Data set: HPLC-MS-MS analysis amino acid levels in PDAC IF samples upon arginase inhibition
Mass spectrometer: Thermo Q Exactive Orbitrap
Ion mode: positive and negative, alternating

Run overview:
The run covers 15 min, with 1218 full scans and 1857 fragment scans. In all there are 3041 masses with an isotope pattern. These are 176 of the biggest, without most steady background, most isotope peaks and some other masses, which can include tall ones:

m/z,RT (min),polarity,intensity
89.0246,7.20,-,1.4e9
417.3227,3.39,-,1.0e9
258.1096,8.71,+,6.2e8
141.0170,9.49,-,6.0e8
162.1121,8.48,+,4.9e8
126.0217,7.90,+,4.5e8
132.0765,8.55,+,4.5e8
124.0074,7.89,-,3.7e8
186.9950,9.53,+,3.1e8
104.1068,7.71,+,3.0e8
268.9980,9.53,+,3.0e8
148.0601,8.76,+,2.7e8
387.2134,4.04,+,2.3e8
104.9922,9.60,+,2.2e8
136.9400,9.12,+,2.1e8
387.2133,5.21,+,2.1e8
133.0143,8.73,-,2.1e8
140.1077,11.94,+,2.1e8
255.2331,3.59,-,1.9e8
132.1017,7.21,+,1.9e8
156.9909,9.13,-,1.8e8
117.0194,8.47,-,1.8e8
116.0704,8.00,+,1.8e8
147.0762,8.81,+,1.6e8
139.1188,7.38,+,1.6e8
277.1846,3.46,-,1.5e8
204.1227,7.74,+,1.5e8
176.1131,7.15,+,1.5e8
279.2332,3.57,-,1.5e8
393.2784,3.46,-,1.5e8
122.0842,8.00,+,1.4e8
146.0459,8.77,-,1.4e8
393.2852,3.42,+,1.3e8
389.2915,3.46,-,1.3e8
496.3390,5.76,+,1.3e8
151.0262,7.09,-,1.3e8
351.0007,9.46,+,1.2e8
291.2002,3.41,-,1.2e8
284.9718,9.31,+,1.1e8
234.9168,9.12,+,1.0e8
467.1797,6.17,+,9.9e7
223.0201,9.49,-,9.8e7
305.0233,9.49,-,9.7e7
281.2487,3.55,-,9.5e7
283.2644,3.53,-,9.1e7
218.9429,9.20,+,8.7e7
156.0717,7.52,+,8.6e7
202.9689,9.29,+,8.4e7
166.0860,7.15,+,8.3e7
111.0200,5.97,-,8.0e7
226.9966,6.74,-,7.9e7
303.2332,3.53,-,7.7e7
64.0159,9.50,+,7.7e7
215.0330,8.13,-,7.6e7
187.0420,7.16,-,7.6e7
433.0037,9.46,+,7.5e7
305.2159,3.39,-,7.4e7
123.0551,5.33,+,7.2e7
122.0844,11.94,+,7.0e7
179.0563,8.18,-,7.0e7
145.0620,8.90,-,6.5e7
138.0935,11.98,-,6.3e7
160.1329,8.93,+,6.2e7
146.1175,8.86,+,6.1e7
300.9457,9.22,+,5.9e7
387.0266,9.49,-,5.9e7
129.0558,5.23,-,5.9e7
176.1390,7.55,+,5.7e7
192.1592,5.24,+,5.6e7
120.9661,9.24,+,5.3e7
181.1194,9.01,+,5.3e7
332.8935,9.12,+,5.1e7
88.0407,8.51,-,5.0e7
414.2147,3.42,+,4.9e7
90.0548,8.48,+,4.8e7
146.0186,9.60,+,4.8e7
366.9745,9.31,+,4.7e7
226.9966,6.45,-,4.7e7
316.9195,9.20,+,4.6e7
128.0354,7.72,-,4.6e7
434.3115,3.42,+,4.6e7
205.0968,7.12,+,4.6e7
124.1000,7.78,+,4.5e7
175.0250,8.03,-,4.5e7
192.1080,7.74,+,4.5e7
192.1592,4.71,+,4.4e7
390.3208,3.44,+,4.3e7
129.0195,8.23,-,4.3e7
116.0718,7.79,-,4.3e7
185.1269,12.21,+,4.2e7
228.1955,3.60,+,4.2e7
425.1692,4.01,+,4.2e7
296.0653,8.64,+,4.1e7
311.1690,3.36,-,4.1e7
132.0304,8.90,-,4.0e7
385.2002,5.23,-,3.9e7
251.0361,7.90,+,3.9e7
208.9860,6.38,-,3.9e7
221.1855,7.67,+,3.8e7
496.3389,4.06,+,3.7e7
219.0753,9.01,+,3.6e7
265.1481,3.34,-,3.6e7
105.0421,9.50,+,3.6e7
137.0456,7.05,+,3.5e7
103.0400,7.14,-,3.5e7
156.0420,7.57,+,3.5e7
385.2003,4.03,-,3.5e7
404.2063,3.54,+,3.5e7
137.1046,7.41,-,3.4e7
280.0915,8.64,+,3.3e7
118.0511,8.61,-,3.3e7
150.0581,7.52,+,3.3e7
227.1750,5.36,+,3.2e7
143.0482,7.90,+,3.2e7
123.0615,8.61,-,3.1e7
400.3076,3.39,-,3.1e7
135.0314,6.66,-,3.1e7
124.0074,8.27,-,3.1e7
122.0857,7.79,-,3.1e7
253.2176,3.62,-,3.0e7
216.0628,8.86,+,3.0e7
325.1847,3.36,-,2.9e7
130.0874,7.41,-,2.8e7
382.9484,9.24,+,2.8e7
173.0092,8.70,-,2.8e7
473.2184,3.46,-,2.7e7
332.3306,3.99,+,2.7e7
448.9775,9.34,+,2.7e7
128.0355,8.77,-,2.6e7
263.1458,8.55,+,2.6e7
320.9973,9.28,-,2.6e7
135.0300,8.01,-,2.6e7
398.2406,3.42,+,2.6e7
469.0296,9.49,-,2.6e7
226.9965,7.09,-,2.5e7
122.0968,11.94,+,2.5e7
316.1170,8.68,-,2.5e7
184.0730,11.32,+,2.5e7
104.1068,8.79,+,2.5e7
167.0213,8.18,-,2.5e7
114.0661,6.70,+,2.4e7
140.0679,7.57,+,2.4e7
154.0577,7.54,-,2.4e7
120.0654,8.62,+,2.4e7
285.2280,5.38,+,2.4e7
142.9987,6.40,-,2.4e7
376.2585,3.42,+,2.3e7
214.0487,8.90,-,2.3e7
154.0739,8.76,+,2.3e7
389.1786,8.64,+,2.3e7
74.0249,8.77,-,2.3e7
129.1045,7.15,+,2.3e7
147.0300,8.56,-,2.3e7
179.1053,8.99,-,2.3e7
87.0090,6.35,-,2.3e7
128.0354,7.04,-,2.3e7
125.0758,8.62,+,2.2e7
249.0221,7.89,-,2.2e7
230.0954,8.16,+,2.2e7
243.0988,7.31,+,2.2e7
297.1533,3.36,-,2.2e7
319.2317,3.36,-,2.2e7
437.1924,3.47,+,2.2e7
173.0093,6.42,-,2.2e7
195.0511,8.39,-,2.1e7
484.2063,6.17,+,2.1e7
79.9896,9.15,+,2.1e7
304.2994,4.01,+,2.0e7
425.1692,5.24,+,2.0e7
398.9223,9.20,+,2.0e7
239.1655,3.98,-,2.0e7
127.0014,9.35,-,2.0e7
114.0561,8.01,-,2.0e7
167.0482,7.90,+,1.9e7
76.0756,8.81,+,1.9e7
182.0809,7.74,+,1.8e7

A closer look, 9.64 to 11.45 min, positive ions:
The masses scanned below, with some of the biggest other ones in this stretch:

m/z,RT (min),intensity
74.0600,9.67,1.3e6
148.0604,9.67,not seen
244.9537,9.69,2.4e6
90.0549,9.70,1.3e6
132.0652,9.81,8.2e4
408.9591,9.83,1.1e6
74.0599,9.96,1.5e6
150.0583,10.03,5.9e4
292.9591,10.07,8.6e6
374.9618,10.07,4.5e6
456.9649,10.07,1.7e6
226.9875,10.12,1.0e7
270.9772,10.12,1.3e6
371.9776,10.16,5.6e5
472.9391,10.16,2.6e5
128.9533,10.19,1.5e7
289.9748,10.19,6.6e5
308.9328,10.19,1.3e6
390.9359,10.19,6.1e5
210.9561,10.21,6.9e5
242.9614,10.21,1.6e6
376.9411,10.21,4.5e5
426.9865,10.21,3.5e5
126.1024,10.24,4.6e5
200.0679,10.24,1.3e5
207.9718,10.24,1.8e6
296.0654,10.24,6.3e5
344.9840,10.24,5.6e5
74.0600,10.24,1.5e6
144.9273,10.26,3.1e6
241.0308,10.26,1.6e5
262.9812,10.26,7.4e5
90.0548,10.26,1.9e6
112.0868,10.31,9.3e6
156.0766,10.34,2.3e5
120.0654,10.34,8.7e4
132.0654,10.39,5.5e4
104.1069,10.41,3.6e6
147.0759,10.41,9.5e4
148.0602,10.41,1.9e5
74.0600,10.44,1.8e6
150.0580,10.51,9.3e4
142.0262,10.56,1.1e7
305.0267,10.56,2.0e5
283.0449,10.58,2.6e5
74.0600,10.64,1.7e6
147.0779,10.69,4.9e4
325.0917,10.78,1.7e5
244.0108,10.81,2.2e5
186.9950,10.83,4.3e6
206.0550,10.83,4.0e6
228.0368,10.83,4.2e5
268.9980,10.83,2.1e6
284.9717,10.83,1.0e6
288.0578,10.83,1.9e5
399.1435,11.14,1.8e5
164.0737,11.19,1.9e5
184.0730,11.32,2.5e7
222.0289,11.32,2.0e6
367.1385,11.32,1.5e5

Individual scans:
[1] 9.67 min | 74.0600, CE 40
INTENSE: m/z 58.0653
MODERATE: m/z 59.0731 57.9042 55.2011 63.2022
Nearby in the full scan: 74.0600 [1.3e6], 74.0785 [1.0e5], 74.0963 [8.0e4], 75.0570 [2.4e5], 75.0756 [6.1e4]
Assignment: The ion is C3H8NO+. Some main peaks are unassigned, so the spectrum may be mixed.

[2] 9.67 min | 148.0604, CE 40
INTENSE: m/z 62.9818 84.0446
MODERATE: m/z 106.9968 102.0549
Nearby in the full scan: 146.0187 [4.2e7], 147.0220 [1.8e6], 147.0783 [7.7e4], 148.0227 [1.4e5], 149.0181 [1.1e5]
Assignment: The ion is C5H10NO4+. Some main peaks are unassigned, so the spectrum may be mixed.

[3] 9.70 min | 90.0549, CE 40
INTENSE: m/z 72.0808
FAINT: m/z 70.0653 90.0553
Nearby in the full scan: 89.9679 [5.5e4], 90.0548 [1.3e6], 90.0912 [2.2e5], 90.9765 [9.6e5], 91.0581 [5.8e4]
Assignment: The ion is C3H8NO2+. Some main peaks are unassigned, so the spectrum may be mixed.

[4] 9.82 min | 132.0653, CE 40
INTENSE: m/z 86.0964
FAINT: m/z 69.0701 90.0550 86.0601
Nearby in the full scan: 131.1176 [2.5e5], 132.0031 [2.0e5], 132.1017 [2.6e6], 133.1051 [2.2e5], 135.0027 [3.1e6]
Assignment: The ion is C5H10NO3+. This scan alone may not settle the call. Some main peaks are unassigned, so the spectrum may be mixed. The spectrum may be mixed.

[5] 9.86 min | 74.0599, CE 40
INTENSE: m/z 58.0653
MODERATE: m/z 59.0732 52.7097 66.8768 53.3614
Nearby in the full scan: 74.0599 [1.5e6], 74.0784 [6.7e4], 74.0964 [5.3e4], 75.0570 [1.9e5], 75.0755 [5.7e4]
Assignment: The ion is C3H8NO+.

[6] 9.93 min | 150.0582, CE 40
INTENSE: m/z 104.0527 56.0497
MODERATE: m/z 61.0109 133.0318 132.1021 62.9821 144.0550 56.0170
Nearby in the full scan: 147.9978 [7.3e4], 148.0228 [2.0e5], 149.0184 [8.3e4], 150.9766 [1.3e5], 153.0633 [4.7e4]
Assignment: Likely Methionine, CSCCC(N)C(=O)O (C5H11NO2S, [M+H]+). Class: Carboxylic acids and derivatives.
Possible structures for C5H11NO2S [M+H]+ (probability): Methionine, CSCCC(N)C(=O)O: 0.87 | other: 0.13
Peaks: 56.0497 = C3H6N+ (loss of C2H6O2S) | 61.0109 = C2H5S+ (loss of C3H7NO2) | 104.0527 = C4H10NS+ (loss of CH2O2) | 133.0318 = C5H9O2S+ (loss of NH3)

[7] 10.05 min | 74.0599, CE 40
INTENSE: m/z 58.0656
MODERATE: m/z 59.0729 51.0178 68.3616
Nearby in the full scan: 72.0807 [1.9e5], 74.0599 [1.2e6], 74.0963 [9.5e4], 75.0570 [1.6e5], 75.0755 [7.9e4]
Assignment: The ion is C3H8NO+.

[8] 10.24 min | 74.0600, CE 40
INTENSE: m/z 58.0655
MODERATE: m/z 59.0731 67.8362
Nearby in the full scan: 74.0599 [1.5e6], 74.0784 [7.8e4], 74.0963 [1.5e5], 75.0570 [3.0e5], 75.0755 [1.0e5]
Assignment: The ion is C3H8NO+.

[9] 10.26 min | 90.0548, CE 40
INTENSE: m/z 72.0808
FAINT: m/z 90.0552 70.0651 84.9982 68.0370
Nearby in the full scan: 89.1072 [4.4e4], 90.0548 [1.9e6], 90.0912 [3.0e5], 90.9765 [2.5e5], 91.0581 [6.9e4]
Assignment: Ion formula probably C3H8NO2+. This scan alone may not settle the call. Some main peaks are unassigned, so the spectrum may be mixed.

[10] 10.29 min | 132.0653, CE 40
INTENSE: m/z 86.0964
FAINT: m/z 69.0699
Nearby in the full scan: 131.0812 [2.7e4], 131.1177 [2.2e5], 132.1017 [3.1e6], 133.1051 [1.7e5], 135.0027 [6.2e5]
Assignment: The ion is C5H10NO3+. This scan alone may not settle the call. Some main peaks are unassigned, so the spectrum may be mixed. The spectrum may be mixed.

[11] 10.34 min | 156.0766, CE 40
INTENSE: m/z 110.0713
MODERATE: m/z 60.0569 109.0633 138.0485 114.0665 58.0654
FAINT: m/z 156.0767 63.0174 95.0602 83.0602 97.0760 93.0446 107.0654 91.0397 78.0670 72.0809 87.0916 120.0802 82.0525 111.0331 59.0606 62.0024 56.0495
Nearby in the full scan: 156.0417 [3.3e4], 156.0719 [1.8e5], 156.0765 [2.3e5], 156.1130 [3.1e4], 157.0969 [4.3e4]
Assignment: Likely histidine, NC(Cc1c[nH]cn1)C(=O)O (C6H9N3O2, [M+H]+). The spectrum may be mixed.
Possible structures for C6H9N3O2 [M+H]+ (probability): histidine, NC(Cc1c[nH]cn1)C(=O)O: 0.82 | other: 0.18
Peaks: 58.0654 = C3H8N+ (loss of C3H2N2O2) | 83.0602 = C4H7N2+ (*Cc1c[nH]cn1) | 93.0446 = C5H5N2+ (loss of CH5NO2) | 95.0602 = C5H7N2+ (loss of CH3NO2) | 97.0760 = C5H9N2+ (loss of CHNO2) | 109.0633 = C5H7N3+• | 110.0713 = C5H8N3+ histidine immonium | 114.0665 = C4H8N3O+ (loss of C2H2O) | 156.0767 = C6H10N3O2+ (precursor)

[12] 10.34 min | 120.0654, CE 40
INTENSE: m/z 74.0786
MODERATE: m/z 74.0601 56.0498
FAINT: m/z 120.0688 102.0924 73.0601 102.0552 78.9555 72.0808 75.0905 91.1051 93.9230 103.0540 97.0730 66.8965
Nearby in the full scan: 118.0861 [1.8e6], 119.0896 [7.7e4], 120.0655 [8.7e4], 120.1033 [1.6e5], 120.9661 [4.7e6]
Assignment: The ion is C4H10NO3+. Some main peaks are unassigned, so the spectrum may be mixed. The spectrum may be mixed.

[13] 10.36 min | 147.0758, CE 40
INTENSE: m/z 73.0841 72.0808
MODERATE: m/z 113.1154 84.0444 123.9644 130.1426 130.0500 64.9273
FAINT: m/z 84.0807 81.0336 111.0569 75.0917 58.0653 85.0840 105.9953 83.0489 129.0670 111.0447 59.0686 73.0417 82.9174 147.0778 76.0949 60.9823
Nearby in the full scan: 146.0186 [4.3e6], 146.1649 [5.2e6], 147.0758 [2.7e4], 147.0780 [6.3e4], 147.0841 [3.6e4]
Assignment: The ion is C5H11N2O3+. Some main peaks are unassigned, so the spectrum may be mixed. The spectrum may be mixed.

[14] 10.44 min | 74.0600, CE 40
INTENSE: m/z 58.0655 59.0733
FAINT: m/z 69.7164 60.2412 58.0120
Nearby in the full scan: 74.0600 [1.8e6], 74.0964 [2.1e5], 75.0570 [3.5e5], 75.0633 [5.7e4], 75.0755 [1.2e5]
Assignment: The ion is C3H8NO+.

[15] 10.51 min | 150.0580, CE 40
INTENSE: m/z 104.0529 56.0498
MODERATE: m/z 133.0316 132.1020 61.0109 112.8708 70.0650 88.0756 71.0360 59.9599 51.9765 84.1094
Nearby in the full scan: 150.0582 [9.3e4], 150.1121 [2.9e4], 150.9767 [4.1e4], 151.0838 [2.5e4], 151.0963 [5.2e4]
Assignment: Likely Methionine, CSCCC(N)C(=O)O (C5H11NO2S, [M+H]+).
Possible structures for C5H11NO2S [M+H]+ (probability): Methionine, CSCCC(N)C(=O)O: 0.73 | other: 0.27
Peaks: 56.0498 = C3H6N+ (loss of C2H6O2S) | 61.0109 = C2H5S+ (loss of C3H7NO2) | 70.0650 = C4H8N+ (loss of CH4O2S) | 88.0756 = C4H10NO+ (loss of CH2OS) | 104.0529 = C4H10NS+ (loss of CH2O2) | 133.0316 = C5H9O2S+ (loss of NH3)

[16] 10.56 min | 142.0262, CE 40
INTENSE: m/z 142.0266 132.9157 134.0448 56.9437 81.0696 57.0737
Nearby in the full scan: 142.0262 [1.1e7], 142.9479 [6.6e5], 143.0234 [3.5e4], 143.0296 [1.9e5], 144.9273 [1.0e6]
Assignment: Ion formula probably C2H9NO4P+. Some main peaks are unassigned, so the spectrum may be mixed.

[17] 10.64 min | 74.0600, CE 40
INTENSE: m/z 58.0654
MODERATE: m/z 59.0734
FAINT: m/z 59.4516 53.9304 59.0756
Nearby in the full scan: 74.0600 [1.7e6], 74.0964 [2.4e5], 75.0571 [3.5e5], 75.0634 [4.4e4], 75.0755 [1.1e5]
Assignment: The ion is C3H8NO+.

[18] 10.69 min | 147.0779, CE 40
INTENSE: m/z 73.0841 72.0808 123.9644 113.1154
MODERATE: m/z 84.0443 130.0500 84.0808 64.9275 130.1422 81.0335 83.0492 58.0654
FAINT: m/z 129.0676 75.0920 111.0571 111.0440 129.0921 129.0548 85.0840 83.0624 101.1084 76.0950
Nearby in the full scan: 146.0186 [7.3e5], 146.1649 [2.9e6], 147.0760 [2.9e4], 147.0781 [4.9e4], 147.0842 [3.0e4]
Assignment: Low-mass fragments fit 130.0500 C5H8NO3+, 84.0808 C5H10N+, 84.0443 C4H6NO+, 83.0492 C5H7O+, 81.0335 C5H5O+, 75.0920 C3H11N2+, 72.0808 C4H10N+, 58.0654 C3H8N+. Often a marker: 84.0808 (lysine or pipecolate immonium), 84.0443 (glutamate or glutamine fragment); isomers are possible. Formula: undetermined. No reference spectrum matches. The spectrum may be mixed.

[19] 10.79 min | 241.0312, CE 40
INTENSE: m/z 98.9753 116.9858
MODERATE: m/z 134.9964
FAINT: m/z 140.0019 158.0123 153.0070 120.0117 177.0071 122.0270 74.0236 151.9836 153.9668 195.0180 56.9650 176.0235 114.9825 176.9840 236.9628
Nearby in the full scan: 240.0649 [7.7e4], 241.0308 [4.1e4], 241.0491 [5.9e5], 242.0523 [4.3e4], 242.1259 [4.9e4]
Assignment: The ion is C6H13N2O4S2+. This scan alone may not settle the call. Some main peaks are unassigned, so the spectrum may be mixed. The spectrum may be mixed.

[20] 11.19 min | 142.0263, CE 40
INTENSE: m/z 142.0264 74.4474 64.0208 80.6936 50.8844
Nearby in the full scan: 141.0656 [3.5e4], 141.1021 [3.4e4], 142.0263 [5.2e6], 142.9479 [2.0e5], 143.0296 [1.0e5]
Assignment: Ion formula probably C2H9NO4P+. This scan alone may not settle the call. Some main peaks are unassigned, so the spectrum may be mixed.

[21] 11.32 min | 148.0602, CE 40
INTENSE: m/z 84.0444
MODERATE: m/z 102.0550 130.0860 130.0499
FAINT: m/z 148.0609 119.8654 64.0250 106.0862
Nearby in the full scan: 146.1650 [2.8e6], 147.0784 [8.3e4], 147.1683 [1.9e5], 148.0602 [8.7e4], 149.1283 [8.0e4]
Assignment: Likely glutamic acid, NC(CCC(=O)O)C(=O)O or a close isomer (C5H9NO4, [M+H]+).
Possible structures for C5H9NO4 [M+H]+ (probability): glutamic acid, NC(CCC(=O)O)C(=O)O: 0.46 | other: 0.54
Peaks: 84.0444 = C4H6NO+ (loss of CH2O2 + H2O) | 102.0550 = C4H8NO2+ (loss of CH2O2) | 130.0499 = C5H8NO3+ (loss of H2O) | 148.0609 = C5H10NO4+ (precursor)

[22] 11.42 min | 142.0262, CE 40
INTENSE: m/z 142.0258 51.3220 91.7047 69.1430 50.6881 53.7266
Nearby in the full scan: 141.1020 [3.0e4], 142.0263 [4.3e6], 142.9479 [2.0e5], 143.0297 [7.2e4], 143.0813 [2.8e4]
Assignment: Ion formula probably C2H9NO4P+. This scan alone may not settle the call. Some main peaks are unassigned, so the spectrum may be mixed.

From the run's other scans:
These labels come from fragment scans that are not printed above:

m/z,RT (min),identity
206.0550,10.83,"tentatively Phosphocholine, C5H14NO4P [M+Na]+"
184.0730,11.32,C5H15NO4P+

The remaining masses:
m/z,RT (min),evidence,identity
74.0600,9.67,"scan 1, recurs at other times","probably C3H8NO+ (the spectrum may be mixed) (perhaps background, or a peak's tail)"
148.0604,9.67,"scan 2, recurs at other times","probably C5H10NO4+ (the spectrum may be mixed) (not in the survey scan, so doubtful) (perhaps background, or a peak's tail)"
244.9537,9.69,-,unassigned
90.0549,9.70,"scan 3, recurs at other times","probably C3H8NO2+ (the spectrum may be mixed) (perhaps background, or a peak's tail)"
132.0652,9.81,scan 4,probably C5H10NO3+ (the spectrum may be mixed)
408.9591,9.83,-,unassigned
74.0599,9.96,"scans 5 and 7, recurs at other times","probably C3H8NO+ (perhaps background, or a peak's tail)"
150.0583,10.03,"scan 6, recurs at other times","likely Methionine, C5H11NO2S [M+H]+ (perhaps background, or a peak's tail)"
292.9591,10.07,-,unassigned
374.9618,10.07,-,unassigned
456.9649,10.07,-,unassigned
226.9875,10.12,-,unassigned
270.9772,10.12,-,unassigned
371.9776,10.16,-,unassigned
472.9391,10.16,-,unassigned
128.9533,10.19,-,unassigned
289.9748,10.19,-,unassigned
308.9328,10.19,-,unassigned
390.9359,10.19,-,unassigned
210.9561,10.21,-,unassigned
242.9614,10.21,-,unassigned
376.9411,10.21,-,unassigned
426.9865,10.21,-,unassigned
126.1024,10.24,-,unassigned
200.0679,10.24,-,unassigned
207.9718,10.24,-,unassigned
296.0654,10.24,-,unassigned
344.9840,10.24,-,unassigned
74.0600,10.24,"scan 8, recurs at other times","probably C3H8NO+ (perhaps background, or a peak's tail)"
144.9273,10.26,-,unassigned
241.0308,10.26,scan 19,probably C6H13N2O4S2+ (the spectrum may be mixed)
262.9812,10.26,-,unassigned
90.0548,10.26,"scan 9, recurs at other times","tentatively C3H8NO2+ (the spectrum may be mixed) (perhaps background, or a peak's tail)"
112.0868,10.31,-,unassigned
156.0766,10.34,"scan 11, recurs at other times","likely histidine, C6H9N3O2 [M+H]+ (the spectrum may be mixed) (perhaps background, or a peak's tail)"
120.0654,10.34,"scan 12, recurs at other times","probably C4H10NO3+ (the spectrum may be mixed) (perhaps background, or a peak's tail)"
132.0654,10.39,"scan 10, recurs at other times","probably C5H10NO3+ (the spectrum may be mixed) (perhaps background, or a peak's tail)"
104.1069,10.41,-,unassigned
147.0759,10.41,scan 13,probably C5H11N2O3+ (the spectrum may be mixed)
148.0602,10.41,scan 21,"likely glutamic acid or an isomer, C5H9NO4 [M+H]+"
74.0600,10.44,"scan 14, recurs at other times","probably C3H8NO+ (perhaps background, or a peak's tail)"
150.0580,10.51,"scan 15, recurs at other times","likely Methionine, C5H11NO2S [M+H]+ (perhaps background, or a peak's tail)"
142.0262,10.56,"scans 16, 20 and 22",tentatively C2H9NO4P+ (the spectrum may be mixed)
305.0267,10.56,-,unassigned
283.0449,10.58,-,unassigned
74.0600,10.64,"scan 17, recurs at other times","probably C3H8NO+ (perhaps background, or a peak's tail)"
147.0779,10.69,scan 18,unassigned
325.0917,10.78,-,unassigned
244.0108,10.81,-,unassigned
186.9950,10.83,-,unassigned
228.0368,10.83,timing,probably [M+2Na-H]+ of the molecule that gives 206.0550 (tentatively Phosphocholine)
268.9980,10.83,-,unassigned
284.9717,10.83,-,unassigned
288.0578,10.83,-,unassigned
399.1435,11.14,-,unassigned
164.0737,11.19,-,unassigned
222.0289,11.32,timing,probably [M+K]+ of the molecule that gives 184.0730 (C5H14NO4P)
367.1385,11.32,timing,probably [2M+H]+ of the molecule that gives 184.0730 (C5H14NO4P)

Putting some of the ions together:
- At 10.83 min, 2 masses probably come from one molecule, tentatively Phosphocholine (C5H14NO4P): 206.0550 [M+Na]+ and 228.0368 [M+2Na-H]+.
- At 11.32 min, 3 masses probably come from one molecule, C5H14NO4P: 184.0730 [M+H]+, 222.0289 [M+K]+ and 367.1385 [2M+H]+.